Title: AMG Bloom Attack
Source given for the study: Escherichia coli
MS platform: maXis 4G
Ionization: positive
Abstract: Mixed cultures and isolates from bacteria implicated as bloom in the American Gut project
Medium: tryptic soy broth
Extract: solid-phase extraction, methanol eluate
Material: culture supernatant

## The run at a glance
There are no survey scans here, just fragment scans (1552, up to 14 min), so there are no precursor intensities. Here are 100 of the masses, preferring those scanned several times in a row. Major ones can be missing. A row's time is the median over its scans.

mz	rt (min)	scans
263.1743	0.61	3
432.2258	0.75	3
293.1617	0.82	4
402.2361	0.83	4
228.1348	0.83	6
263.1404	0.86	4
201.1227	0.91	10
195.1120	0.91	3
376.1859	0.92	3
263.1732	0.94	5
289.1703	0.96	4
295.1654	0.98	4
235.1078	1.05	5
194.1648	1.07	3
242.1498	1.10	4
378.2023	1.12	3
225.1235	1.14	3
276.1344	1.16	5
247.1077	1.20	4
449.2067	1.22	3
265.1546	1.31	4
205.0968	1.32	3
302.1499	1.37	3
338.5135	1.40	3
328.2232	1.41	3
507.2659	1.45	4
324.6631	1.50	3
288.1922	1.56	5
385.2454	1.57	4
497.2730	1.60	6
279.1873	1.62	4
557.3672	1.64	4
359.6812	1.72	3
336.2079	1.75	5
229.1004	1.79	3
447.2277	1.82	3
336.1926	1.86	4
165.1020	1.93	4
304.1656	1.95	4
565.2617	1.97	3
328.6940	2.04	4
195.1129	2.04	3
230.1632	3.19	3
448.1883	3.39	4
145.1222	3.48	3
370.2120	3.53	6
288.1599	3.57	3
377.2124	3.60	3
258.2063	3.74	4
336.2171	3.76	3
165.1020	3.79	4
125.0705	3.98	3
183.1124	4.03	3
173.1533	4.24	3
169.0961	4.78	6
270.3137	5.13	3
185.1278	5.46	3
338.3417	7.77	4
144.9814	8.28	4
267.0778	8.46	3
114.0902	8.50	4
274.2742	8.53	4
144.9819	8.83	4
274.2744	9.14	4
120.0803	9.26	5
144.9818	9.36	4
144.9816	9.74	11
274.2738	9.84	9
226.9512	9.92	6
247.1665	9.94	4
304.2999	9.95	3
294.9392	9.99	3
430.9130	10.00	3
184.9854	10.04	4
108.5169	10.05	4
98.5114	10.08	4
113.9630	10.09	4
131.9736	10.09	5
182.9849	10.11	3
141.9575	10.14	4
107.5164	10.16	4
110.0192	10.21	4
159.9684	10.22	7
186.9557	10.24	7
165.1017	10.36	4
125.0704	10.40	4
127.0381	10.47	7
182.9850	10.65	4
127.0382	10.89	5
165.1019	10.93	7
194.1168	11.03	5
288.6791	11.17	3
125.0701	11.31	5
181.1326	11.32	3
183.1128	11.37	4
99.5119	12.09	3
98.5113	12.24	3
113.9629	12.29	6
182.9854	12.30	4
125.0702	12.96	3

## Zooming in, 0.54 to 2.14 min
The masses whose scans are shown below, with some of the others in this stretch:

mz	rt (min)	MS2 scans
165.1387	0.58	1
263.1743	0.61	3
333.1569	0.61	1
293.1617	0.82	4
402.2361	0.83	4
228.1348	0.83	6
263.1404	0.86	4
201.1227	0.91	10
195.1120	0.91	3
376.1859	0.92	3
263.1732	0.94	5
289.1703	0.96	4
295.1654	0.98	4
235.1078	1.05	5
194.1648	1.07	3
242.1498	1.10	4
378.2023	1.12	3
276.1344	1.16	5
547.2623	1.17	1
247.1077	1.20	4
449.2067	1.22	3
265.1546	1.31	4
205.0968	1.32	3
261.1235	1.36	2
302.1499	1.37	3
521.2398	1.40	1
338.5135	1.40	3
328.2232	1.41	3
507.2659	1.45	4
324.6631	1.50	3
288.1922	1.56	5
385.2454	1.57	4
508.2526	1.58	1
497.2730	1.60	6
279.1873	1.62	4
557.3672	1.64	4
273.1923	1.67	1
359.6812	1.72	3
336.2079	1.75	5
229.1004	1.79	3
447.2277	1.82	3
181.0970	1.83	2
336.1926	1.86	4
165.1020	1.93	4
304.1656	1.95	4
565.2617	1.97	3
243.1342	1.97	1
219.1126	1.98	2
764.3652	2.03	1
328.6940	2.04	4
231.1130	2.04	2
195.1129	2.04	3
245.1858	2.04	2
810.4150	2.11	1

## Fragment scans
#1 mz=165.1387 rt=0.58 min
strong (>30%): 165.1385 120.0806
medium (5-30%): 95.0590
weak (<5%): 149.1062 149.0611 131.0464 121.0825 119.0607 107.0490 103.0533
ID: Likely formula C10H16N2 ([M+H]+, ion C10H17N2+). Confidence 0.83.
Peaks:
- 95.0590 C5H7N2+ loss of C5H10
- 120.0806 C8H10N+ loss of C2H7N
- 165.1385 precursor

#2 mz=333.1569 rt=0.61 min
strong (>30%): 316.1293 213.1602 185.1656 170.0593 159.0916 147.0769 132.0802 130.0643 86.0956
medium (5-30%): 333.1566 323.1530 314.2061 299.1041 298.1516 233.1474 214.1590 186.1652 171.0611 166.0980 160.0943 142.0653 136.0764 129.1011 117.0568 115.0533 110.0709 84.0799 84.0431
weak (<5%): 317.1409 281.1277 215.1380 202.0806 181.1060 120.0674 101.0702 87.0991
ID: Tentatively tryptophylglutamine, NC(=O)CCC(NC(=O)C(N)Cc1c[nH]c2ccccc12)C(=O)O or a related isomer (C16H20N4O4, [M+H]+). Confidence 0.51. Class: Carboxylic acids and derivatives.
Peaks:
- 84.0799 C5H10N+
- 86.0956 C5H12N+
- 110.0709 C5H8N3+
- 115.0533 C9H7+
- 129.1011 C6H13N2O+
- 130.0643 C9H8N+
- 132.0802 C9H10N+
- 142.0653 C10H8N+
- 147.0769 C5H11N2O3+
- 159.0916 C10H11N2+
- 170.0593 C11H8NO+
- 214.1590 C15H20N+
- 316.1293 C16H18N3O4+ loss of NH3
- 333.1566 precursor

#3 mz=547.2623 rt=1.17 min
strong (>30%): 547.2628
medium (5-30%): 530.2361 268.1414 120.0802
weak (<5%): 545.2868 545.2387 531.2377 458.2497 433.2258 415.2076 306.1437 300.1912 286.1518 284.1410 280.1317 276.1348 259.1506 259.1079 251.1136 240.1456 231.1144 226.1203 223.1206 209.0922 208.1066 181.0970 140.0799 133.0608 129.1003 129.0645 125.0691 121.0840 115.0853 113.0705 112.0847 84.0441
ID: Likely formula C24H34N8O7 ([M+H]+, ion C24H35N8O7+). Confidence 0.91. Class: Polypeptides.
Peaks:
- 84.0441 C4H6NO+
- 115.0853 C5H11N2O+
- 120.0802 C8H10N+
- 129.0645 C5H9N2O2+
- 133.0608 C4H9N2O3+
- 181.0970 C9H13N2O2+
- 209.0922 C10H13N2O3+
- 240.1456 C10H18N5O2+
- 251.1136 C11H15N4O3+
- 259.1079 C14H15N2O3+
- 415.2076 C20H27N6O4+
- 458.2497 C22H32N7O4+ loss of C2H3NO3
- 530.2361 C24H32N7O7+ loss of NH3
- 547.2628 precursor
Possible structures for C24H34N8O7 [M+H]+ (probability):
- N=C(N)NCCCC(NC(=O)C1CCC(=O)N1)C(=O)NC(Cc1ccccc1)C(=O)NC(CC(N)=O)C(=O)O (in silico) (0.17)
- not listed (0.83)

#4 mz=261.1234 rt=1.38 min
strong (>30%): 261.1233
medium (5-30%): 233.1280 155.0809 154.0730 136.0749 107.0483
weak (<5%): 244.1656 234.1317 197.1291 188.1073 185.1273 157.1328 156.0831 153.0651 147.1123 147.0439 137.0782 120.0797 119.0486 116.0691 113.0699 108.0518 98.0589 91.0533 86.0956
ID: Formula C14H16N2O3, ion [M+H]+. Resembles cyclo(tyrosyl-prolyl) (O=C1C(Cc2ccc(O)cc2)N=C(O)C2CCCN12) but not peak for peak; possibly an isomer. Compound class: Organic acids and derivatives > Carboxylic acids and derivatives.
Peaks:
- 91.0533 C7H7+
- 98.0589 C5H8NO+
- 107.0483 C7H7O+
- 113.0699 C5H9N2O+
- 119.0486 C8H7O+
- 136.0749 C8H10NO+
- 147.0439 C9H7O2+
- 153.0651 C7H9N2O2+
- 154.0730 C7H10N2O2+•
- 155.0809 C7H11N2O2+
- 188.1073 C12H14NO+ loss of C2H3NO2
- 233.1280 C13H17N2O2+ loss of CO
- 261.1233 precursor

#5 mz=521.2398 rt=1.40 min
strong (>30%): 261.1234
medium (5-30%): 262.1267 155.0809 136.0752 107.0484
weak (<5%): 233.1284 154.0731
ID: Appears at about the same time as scan 4, and the two masses fit one molecule, C14H16N2O3, as [M+H]+ there and [2M+H]+ here. The ion is then C28H33N4O6+.
Peaks:
- 107.0484 C7H7O+
- 136.0752 C8H10NO+
- 155.0809 C7H11N2O2+
- 261.1234 C14H17N2O3+

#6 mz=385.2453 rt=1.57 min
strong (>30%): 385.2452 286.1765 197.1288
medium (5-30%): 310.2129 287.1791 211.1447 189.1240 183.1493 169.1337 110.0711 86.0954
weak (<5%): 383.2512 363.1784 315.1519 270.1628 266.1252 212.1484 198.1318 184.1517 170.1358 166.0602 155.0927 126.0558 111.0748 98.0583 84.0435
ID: Likely formula C18H32N4O5 ([M+H]+, ion C18H33N4O5+). Confidence 1.00. Class: Polypeptides.
Peaks:
- 86.0954 C5H12N+
- 110.0711 C5H8N3+
- 169.1337 C9H17N2O+
- 183.1493 C10H19N2O+
- 189.1240 C8H17N2O3+
- 197.1288 C10H17N2O2+
- 211.1447 C11H19N2O2+
- 385.2452 precursor
Possible structures for C18H32N4O5 [M+H]+ (probability):
- CC(C)CC(NC(=O)C1CCCN1C(=O)C(N)C(C)C)C(=O)NCC(=O)O (in silico) (0.15)
- CCC(C)C(NC(=O)C1CCCN1C(=O)C(N)C(C)C)C(=O)NCC(=O)O (in silico) (0.04)
- not listed (0.81)

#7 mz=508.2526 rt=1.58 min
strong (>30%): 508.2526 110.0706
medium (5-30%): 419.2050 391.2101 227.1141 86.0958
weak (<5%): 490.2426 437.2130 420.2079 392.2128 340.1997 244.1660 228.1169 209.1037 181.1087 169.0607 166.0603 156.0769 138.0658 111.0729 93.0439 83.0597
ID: Likely formula C22H33N7O7 ([M+H]+, ion C22H34N7O7+). Confidence 0.93. Class: Polypeptides.
Peaks:
- 86.0958 C5H12N+
- 110.0706 C5H8N3+
- 227.1141 C9H15N4O3+
- 437.2130 C19H29N6O6+ loss of C3H5NO
- 508.2526 precursor
Possible structures for C22H33N7O7 [M+H]+ (probability):
- CCC(C)C(NC(=O)CNC(=O)C1CCC(=O)N1)C(=O)NC(Cc1cnc[nH]1)C(=O)NC(C)C(=O)O (in silico) (0.21)
- not listed (0.79)

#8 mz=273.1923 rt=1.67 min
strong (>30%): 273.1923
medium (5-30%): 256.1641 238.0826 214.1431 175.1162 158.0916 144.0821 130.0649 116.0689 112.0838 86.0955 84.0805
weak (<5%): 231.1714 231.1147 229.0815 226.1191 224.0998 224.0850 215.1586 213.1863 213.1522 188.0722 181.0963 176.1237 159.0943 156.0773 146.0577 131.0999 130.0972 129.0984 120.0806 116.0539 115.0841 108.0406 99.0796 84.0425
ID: Likely formula C12H24N4O3 ([M+H]+, ion C12H25N4O3+). Confidence 0.98. Class: Carboxylic acids and derivatives.
Peaks:
- 84.0805 C5H10N+
- 86.0955 C5H12N+
- 99.0796 C6H11O+
- 120.0806 C8H10N+
- 130.0649 C9H8N+
- 130.0972 C5H12N3O+
- 158.0916 C6H12N3O2+
- 181.0963 C9H13N2O2+
- 214.1431 C11H20NO3+ loss of CH5N3
- 256.1641 C12H22N3O3+ loss of NH3
- 273.1923 precursor

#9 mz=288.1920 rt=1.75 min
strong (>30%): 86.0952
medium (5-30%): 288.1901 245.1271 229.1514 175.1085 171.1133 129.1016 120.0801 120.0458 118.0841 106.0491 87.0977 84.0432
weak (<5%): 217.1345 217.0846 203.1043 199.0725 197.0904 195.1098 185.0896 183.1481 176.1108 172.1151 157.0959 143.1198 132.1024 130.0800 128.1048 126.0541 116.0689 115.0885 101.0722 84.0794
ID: Likely formula C13H25N3O4 ([M+H]+, ion C13H26N3O4+). Confidence 0.96. Class: Polypeptides.
Peaks:
- 84.0432 C4H6NO+
- 86.0952 C5H12N+
- 106.0491 C3H8NO3+
- 120.0801 C8H10N+
- 129.1016 C6H13N2O+
- 171.1133 C8H15N2O2+
- 288.1901 precursor
Possible structures for C13H25N3O4 [M+H]+ (probability):
- Leu-Gly-Val, CC(C)CC(N)C(=O)NCC(=O)NC(C(=O)O)C(C)C (0.28)
- Ile-Gly-Val, CCC(C)C(N)C(=O)NCC(=O)NC(C(=O)O)C(C)C (0.17)
- not listed (0.55)

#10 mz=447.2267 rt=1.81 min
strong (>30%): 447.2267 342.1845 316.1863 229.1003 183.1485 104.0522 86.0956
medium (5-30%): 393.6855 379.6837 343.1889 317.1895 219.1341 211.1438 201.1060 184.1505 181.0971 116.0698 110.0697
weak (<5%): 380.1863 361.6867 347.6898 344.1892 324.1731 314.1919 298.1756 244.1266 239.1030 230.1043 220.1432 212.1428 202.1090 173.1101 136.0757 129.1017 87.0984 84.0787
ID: Likely formula C19H34N4O6S ([M+H]+, ion C19H35N4O6S+). Confidence 1.00.
Peaks:
- 86.0956 C5H12N+
- 104.0522 C4H10NS+
- 116.0698 C5H10NO2+
- 129.1017 C6H13N2O+
- 136.0757 C8H10NO+
- 181.0971 C9H13N2O2+
- 183.1485 C10H19N2O+
- 201.1060 C9H17N2OS+
- 211.1438 C11H19N2O2+
- 212.1428 C15H18N+
- 219.1341 C9H19N2O4+
- 239.1030 C11H15N2O4+
- 298.1756 C14H24N3O4+
- 316.1863 C14H26N3O5+
- 324.1731 C16H26N3O2S+
- 342.1845 C16H28N3O3S+
- 447.2267 precursor
Possible structures for C19H34N4O6S [M+H]+ (probability):
- CSCCC(N)C(=O)N1CCCC1C(=O)NC(CC(C)C)C(=O)NC(CO)C(=O)O (in silico) (0.08)
- CCC(C)C(NC(=O)C1CCCN1C(=O)C(N)CCSC)C(=O)NC(CO)C(=O)O (in silico) (0.07)
- not listed (0.85)

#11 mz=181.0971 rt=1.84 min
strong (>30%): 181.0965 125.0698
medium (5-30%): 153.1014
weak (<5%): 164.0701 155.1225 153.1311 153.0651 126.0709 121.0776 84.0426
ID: The ion is C9H13N2O2+. May be an in-source fragment. Confidence 1.00.
Peaks:
- 125.0698 C6H9N2O+ loss of C3H4O
- 153.0651 C7H9N2O2+ loss of C2H4
- 153.1014 C8H13N2O+ loss of CO
- 164.0701 C9H10NO2+ loss of NH3
- 181.0965 precursor

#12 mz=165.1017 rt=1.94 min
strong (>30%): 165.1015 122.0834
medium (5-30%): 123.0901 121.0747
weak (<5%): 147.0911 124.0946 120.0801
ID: Likely formula C9H12N2O ([M+H]+, ion C9H13N2O+). Confidence 1.00. Class: Diazines.
Peaks:
- 121.0747 C7H9N2+ loss of C2H4O
- 122.0834 C7H10N2+•
- 147.0911 C9H11N2+ loss of H2O
- 165.1015 precursor

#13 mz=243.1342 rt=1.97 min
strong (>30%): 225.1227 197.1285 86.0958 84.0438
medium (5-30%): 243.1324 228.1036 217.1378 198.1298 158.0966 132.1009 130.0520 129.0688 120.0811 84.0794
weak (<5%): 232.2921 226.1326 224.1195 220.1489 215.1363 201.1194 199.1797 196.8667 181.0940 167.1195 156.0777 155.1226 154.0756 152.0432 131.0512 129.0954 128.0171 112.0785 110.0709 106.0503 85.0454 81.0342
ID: Likely formula C11H18N2O4 ([M+H]+, ion C11H19N2O4+). Confidence 0.96. Class: Carboxylic acids and derivatives.
Peaks:
- 81.0342 C5H5O+
- 84.0438 C4H6NO+
- 84.0794 C5H10N+
- 86.0958 C5H12N+
- 120.0811 C8H10N+
- 129.0688 C10H9+
- 130.0520 C8H6N2+•
- 132.1009 C6H14NO2+
- 197.1285 C10H17N2O2+ loss of CH2O2
- 225.1227 C11H17N2O3+ loss of H2O
- 243.1324 precursor
Possible structures for C11H18N2O4 [M+H]+ (probability):
- CC(C)CC1NC(=O)C(CCC(=O)O)NC1=O (0.38)
- Pyroglutamylleucine, CC(C)CC(NC(=O)C1CCC(=O)N1)C(=O)O (0.06)
- 3-(5-butan-2-yl-3,6-dioxopiperazin-2-yl)propanoic acid, CCC(C)C1NC(=O)C(CCC(=O)O)NC1=O (0.06)
- not listed (0.50)

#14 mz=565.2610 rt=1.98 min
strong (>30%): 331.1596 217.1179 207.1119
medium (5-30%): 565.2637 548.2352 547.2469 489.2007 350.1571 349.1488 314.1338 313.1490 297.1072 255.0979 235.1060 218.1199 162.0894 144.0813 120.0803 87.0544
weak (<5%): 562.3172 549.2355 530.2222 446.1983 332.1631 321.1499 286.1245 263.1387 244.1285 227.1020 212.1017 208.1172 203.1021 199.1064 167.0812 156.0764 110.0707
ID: Likely formula C25H36N6O9 ([M+H]+, ion C25H37N6O9+). Confidence 0.99. Class: Polypeptides.
Peaks:
- 87.0544 C3H7N2O+
- 120.0803 C8H10N+
- 144.0813 C10H10N+
- 167.0812 C8H11N2O2+
- 199.1064 C9H15N2O3+
- 207.1119 C11H15N2O2+
- 235.1060 C12H15N2O3+
- 314.1338 C13H20N3O6+
- 331.1596 C13H23N4O6+
- 547.2469 C25H35N6O8+ loss of H2O
- 548.2352 C25H34N5O9+ loss of NH3
- 565.2637 precursor
Possible structures for C25H36N6O9 [M+H]+ (probability):
- CC(O)C(NC(=O)C1CCCN1C(=O)C(CC(N)=O)NC(=O)C(Cc1ccccc1)NC(=O)C(N)CO)C(=O)O (in silico) (0.20)
- not listed (0.80)

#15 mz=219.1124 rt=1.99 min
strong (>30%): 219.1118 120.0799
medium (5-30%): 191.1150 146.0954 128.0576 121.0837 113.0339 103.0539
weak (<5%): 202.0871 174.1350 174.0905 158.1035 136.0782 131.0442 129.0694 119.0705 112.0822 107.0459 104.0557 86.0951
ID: Likely formula C12H14N2O2 ([M+H]+, ion C12H15N2O2+). Confidence 0.95. Class: Carboxylic acids and derivatives.
Peaks:
- 103.0539 C8H7+
- 113.0339 C4H5N2O2+
- 120.0799 C8H10N+ loss of C4H5NO2
- 146.0954 C10H12N+ loss of C2H3NO2
- 174.0905 C11H12NO+ loss of CH3NO
- 219.1118 precursor
Possible structures for C12H14N2O2 [M+H]+ (probability):
- Cyclo(L-Phe-Ala), CC1NC(=O)C(Cc2ccccc2)NC1=O (0.52)
- not listed (0.48)

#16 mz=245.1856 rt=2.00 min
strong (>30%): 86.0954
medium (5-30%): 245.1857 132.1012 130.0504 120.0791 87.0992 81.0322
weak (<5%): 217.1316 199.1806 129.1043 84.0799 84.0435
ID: Level 3: C12H24N2O3 | [M+H]+ | Leucylleucine or isomer | CC(C)CC(N)C(=O)NC(CC(C)C)C(=O)O The isomer H-Leu-Ile-OH (CCC(C)C(NC(=O)C(N)CC(C)C)C(=O)O) fits about as well. (Organic acids and derivatives / Carboxylic acids and derivatives).
Peaks:
- 86.0954 C5H12N+
- 132.1012 C6H14NO2+
- 199.1806 C11H23N2O+ loss of CH2O2
- 245.1857 precursor

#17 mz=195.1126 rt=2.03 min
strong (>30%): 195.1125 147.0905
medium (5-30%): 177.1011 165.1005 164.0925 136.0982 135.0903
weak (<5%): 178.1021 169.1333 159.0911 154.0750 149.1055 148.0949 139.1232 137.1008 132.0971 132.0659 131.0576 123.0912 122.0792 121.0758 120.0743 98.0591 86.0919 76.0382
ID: The ion is C10H15N2O2+. Confidence 1.00.
Peaks:
- 98.0591 C5H8NO+ loss of C5H7NO
- 121.0758 C7H9N2+ loss of C3H6O2
- 123.0912 C7H11N2+ loss of C3H4O2
- 135.0903 C8H11N2+ loss of C2H4O2
- 136.0982 C8H12N2+•
- 139.1232 C8H15N2+ loss of C2O2
- 147.0905 C9H11N2+ loss of CH4O2
- 159.0911 C10H11N2+ loss of 2 H2O
- 177.1011 C10H13N2O+ loss of H2O
- 195.1125 precursor

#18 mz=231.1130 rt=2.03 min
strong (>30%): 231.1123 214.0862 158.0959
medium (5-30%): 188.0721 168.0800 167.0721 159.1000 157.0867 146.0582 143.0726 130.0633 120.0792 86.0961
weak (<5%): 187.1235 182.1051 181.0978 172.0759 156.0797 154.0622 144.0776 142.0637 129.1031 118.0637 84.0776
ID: C13H14N2O2, [M+H]+: Tetrahydroharman-3-carboxylic acid or an isomer (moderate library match). CC1NC(C(=O)O)Cc2c1[nH]c1ccccc21. Compound class: Harmala alkaloids.
Peaks:
- 118.0637 C8H8N+
- 142.0637 C10H8N+ loss of C3H7NO2
- 143.0726 C10H9N+•
- 156.0797 C11H10N+ loss of C2H5NO2
- 158.0959 C11H12N+ loss of C2H3NO2
- 168.0800 C12H10N+ loss of CH5NO2
- 172.0759 C11H10NO+ loss of C2H5NO
- 187.1235 C12H15N2+ loss of CO2
- 214.0862 C13H12NO2+ loss of NH3
- 231.1123 precursor

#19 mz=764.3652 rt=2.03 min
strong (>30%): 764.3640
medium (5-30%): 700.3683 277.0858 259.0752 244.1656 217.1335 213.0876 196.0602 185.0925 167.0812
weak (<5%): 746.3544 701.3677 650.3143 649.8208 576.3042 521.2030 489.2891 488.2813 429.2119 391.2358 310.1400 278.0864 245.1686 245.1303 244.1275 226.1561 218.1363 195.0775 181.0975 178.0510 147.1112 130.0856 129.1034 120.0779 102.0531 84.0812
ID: Likely formula C35H53N7O10S ([M+H]+, ion C35H54N7O10S+). Confidence 0.93. Class: Polypeptides.
Peaks:
- 84.0812 C5H10N+
- 130.0856 C6H12NO2+
- 167.0812 C8H11N2O2+
- 181.0975 C9H13N2O2+
- 185.0925 C8H13N2O3+
- 217.1335 C13H17N2O+
- 244.1275 C10H18N3O4+
- 244.1656 C11H22N3O3+
- 746.3544 C35H52N7O9S+ loss of H2O
- 764.3640 precursor
Possible structures for C35H53N7O10S [M+H]+ (probability):
- CS(=O)CCC(NC(=O)C(N)CCC(=O)O)C(=O)N1CCCC1C(=O)NC(Cc1ccccc1)C(=O)N1CCCC1C(=O)NC(CCCCN)C(=O)O (in silico) (0.23)
- not listed (0.77)

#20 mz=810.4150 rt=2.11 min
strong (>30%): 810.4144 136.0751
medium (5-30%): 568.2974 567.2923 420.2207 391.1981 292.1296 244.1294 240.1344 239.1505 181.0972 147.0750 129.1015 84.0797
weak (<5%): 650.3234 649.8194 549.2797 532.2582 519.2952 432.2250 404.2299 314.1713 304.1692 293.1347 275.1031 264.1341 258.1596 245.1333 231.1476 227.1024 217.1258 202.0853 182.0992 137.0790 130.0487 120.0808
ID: Likely formula C39H55N9O10 ([M+H]+, ion C39H56N9O10+). Confidence 0.94. Class: Polypeptides.
Peaks:
- 84.0797 C5H10N+
- 120.0808 C8H10N+
- 129.1015 C6H13N2O+
- 130.0487 C5H8NO3+
- 136.0751 C8H10NO+
- 181.0972 C9H13N2O2+
- 202.0853 C12H12NO2+
- 231.1476 C14H19N2O+
- 239.1505 C11H19N4O2+
- 240.1344 C11H18N3O3+
- 258.1596 C15H20N3O+
- 264.1341 C13H18N3O3+
- 810.4144 precursor
Possible structures for C39H55N9O10 [M+H]+ (probability):
- NCCCCC(NC(=O)C(CCC(N)=O)NC(=O)C(N)Cc1ccc(O)cc1)C(=O)NC(Cc1ccccc1)C(=O)N1CCCC1C(=O)NC(CCC(N)=O)C(=O)O (in silico) (0.12)
- not listed (0.88)

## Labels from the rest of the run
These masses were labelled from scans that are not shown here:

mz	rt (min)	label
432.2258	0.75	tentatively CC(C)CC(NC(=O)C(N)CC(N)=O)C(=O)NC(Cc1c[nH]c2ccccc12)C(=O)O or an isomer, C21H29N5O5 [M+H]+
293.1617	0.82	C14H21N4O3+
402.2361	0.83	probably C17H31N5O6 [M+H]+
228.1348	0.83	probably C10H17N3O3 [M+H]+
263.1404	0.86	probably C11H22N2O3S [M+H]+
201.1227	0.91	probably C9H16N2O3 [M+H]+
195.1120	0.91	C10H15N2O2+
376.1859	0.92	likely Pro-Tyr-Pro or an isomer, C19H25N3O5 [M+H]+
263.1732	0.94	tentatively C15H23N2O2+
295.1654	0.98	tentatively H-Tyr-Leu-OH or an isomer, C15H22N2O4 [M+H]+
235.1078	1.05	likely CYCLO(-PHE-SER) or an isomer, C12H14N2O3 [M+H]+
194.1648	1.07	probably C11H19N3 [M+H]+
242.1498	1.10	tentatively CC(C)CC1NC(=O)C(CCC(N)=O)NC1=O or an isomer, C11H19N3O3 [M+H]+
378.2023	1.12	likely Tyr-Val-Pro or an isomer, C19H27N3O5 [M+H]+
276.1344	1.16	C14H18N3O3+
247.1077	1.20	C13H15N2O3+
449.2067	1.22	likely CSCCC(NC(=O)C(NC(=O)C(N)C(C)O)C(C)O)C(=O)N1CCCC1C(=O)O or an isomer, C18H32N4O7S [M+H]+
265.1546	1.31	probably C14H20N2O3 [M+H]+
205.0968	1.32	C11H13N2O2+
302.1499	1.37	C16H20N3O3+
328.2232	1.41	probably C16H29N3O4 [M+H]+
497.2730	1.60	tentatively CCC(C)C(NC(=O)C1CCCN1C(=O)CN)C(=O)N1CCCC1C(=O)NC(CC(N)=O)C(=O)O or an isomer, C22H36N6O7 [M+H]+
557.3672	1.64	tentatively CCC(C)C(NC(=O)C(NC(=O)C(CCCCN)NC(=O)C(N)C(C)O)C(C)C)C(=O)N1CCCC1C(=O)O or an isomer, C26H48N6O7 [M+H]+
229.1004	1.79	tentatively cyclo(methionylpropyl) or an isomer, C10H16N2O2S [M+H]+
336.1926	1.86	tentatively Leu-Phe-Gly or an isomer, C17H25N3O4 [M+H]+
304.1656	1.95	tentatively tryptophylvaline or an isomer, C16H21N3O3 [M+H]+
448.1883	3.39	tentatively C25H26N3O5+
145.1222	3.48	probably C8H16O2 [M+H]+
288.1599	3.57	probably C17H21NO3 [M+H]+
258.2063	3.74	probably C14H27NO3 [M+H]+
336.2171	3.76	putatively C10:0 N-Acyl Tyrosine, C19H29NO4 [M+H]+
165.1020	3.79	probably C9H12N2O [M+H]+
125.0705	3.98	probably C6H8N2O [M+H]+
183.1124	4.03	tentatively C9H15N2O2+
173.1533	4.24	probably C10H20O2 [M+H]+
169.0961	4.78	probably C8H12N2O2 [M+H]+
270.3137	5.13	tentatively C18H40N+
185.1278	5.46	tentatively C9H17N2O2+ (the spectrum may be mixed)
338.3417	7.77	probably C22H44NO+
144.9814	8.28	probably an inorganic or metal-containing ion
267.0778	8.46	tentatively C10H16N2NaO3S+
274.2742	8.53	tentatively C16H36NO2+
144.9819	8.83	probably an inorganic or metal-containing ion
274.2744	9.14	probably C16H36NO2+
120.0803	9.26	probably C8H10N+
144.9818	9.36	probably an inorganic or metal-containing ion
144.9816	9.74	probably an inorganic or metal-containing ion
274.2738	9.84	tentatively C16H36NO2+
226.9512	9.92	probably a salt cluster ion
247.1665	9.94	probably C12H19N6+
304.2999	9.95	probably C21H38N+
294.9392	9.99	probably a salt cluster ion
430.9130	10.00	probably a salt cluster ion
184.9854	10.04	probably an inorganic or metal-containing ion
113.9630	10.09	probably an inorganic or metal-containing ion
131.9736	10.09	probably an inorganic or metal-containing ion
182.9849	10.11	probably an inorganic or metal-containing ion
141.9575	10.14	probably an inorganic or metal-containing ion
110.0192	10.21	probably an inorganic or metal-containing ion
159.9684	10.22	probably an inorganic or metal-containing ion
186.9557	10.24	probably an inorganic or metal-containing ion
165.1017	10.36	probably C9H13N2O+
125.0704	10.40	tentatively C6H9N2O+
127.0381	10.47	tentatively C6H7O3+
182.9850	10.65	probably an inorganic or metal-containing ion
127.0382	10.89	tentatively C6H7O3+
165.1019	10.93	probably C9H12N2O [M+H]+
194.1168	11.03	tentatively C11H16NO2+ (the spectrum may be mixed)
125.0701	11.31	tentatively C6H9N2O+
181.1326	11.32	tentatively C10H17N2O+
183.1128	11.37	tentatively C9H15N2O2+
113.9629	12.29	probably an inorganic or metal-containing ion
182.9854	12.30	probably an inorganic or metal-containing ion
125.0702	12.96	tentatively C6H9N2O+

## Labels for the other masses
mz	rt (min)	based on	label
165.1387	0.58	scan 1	probably C10H16N2 [M+H]+
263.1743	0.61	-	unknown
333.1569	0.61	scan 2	tentatively tryptophylglutamine or an isomer, C16H20N4O4 [M+H]+
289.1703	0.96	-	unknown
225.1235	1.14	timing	probably [M+H-NH3]+ of the molecule that gives 242.1498 (tentatively CC(C)CC1NC(=O)C(CCC(N)=O)NC1=O or an isomer)
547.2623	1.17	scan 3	probably C24H34N8O7 [M+H]+
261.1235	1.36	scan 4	tentatively cyclo(tyrosyl-prolyl) or an isomer, C14H16N2O3 [M+H]+
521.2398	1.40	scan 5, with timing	probably [2M+H]+ of the molecule that gives 261.1235 (tentatively cyclo(tyrosyl-prolyl) or an isomer)
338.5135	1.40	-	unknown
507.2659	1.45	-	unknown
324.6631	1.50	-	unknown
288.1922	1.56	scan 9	probably C13H25N3O4 [M+H]+
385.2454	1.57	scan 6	probably C18H32N4O5 [M+H]+
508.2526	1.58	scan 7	probably C22H33N7O7 [M+H]+
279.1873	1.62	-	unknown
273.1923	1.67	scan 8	probably C12H24N4O3 [M+H]+
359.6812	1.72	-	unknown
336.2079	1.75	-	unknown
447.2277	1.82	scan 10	probably C19H34N4O6S [M+H]+
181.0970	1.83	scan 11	C9H13N2O2+
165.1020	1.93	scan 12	probably C9H12N2O [M+H]+
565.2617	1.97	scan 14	probably C25H36N6O9 [M+H]+
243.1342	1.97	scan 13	probably C11H18N2O4 [M+H]+
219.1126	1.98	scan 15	probably C12H14N2O2 [M+H]+
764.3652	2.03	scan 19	probably C35H53N7O10S [M+H]+
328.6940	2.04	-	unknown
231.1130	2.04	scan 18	tentatively Tetrahydroharman-3-carboxylic acid or an isomer, C13H14N2O2 [M+H]+
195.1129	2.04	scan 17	C10H15N2O2+
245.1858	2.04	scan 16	tentatively Leucylleucine or an isomer, C12H24N2O3 [M+H]+
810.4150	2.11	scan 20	probably C39H55N9O10 [M+H]+
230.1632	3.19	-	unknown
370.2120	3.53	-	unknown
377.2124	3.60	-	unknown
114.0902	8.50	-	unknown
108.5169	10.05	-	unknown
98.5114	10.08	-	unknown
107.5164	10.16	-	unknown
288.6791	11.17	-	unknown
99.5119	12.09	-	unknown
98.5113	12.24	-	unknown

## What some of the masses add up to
- At 1.10 min, 2 masses probably come from one molecule, tentatively CC(C)CC1NC(=O)C(CCC(N)=O)NC1=O or an isomer (C11H19N3O3): 242.1498 [M+H]+ and 225.1235 [M+H-NH3]+.
- At 1.36 min, 2 masses probably come from one molecule, tentatively cyclo(tyrosyl-prolyl) or an isomer (C14H16N2O3): 261.1235 [M+H]+ and 521.2398 [2M+H]+.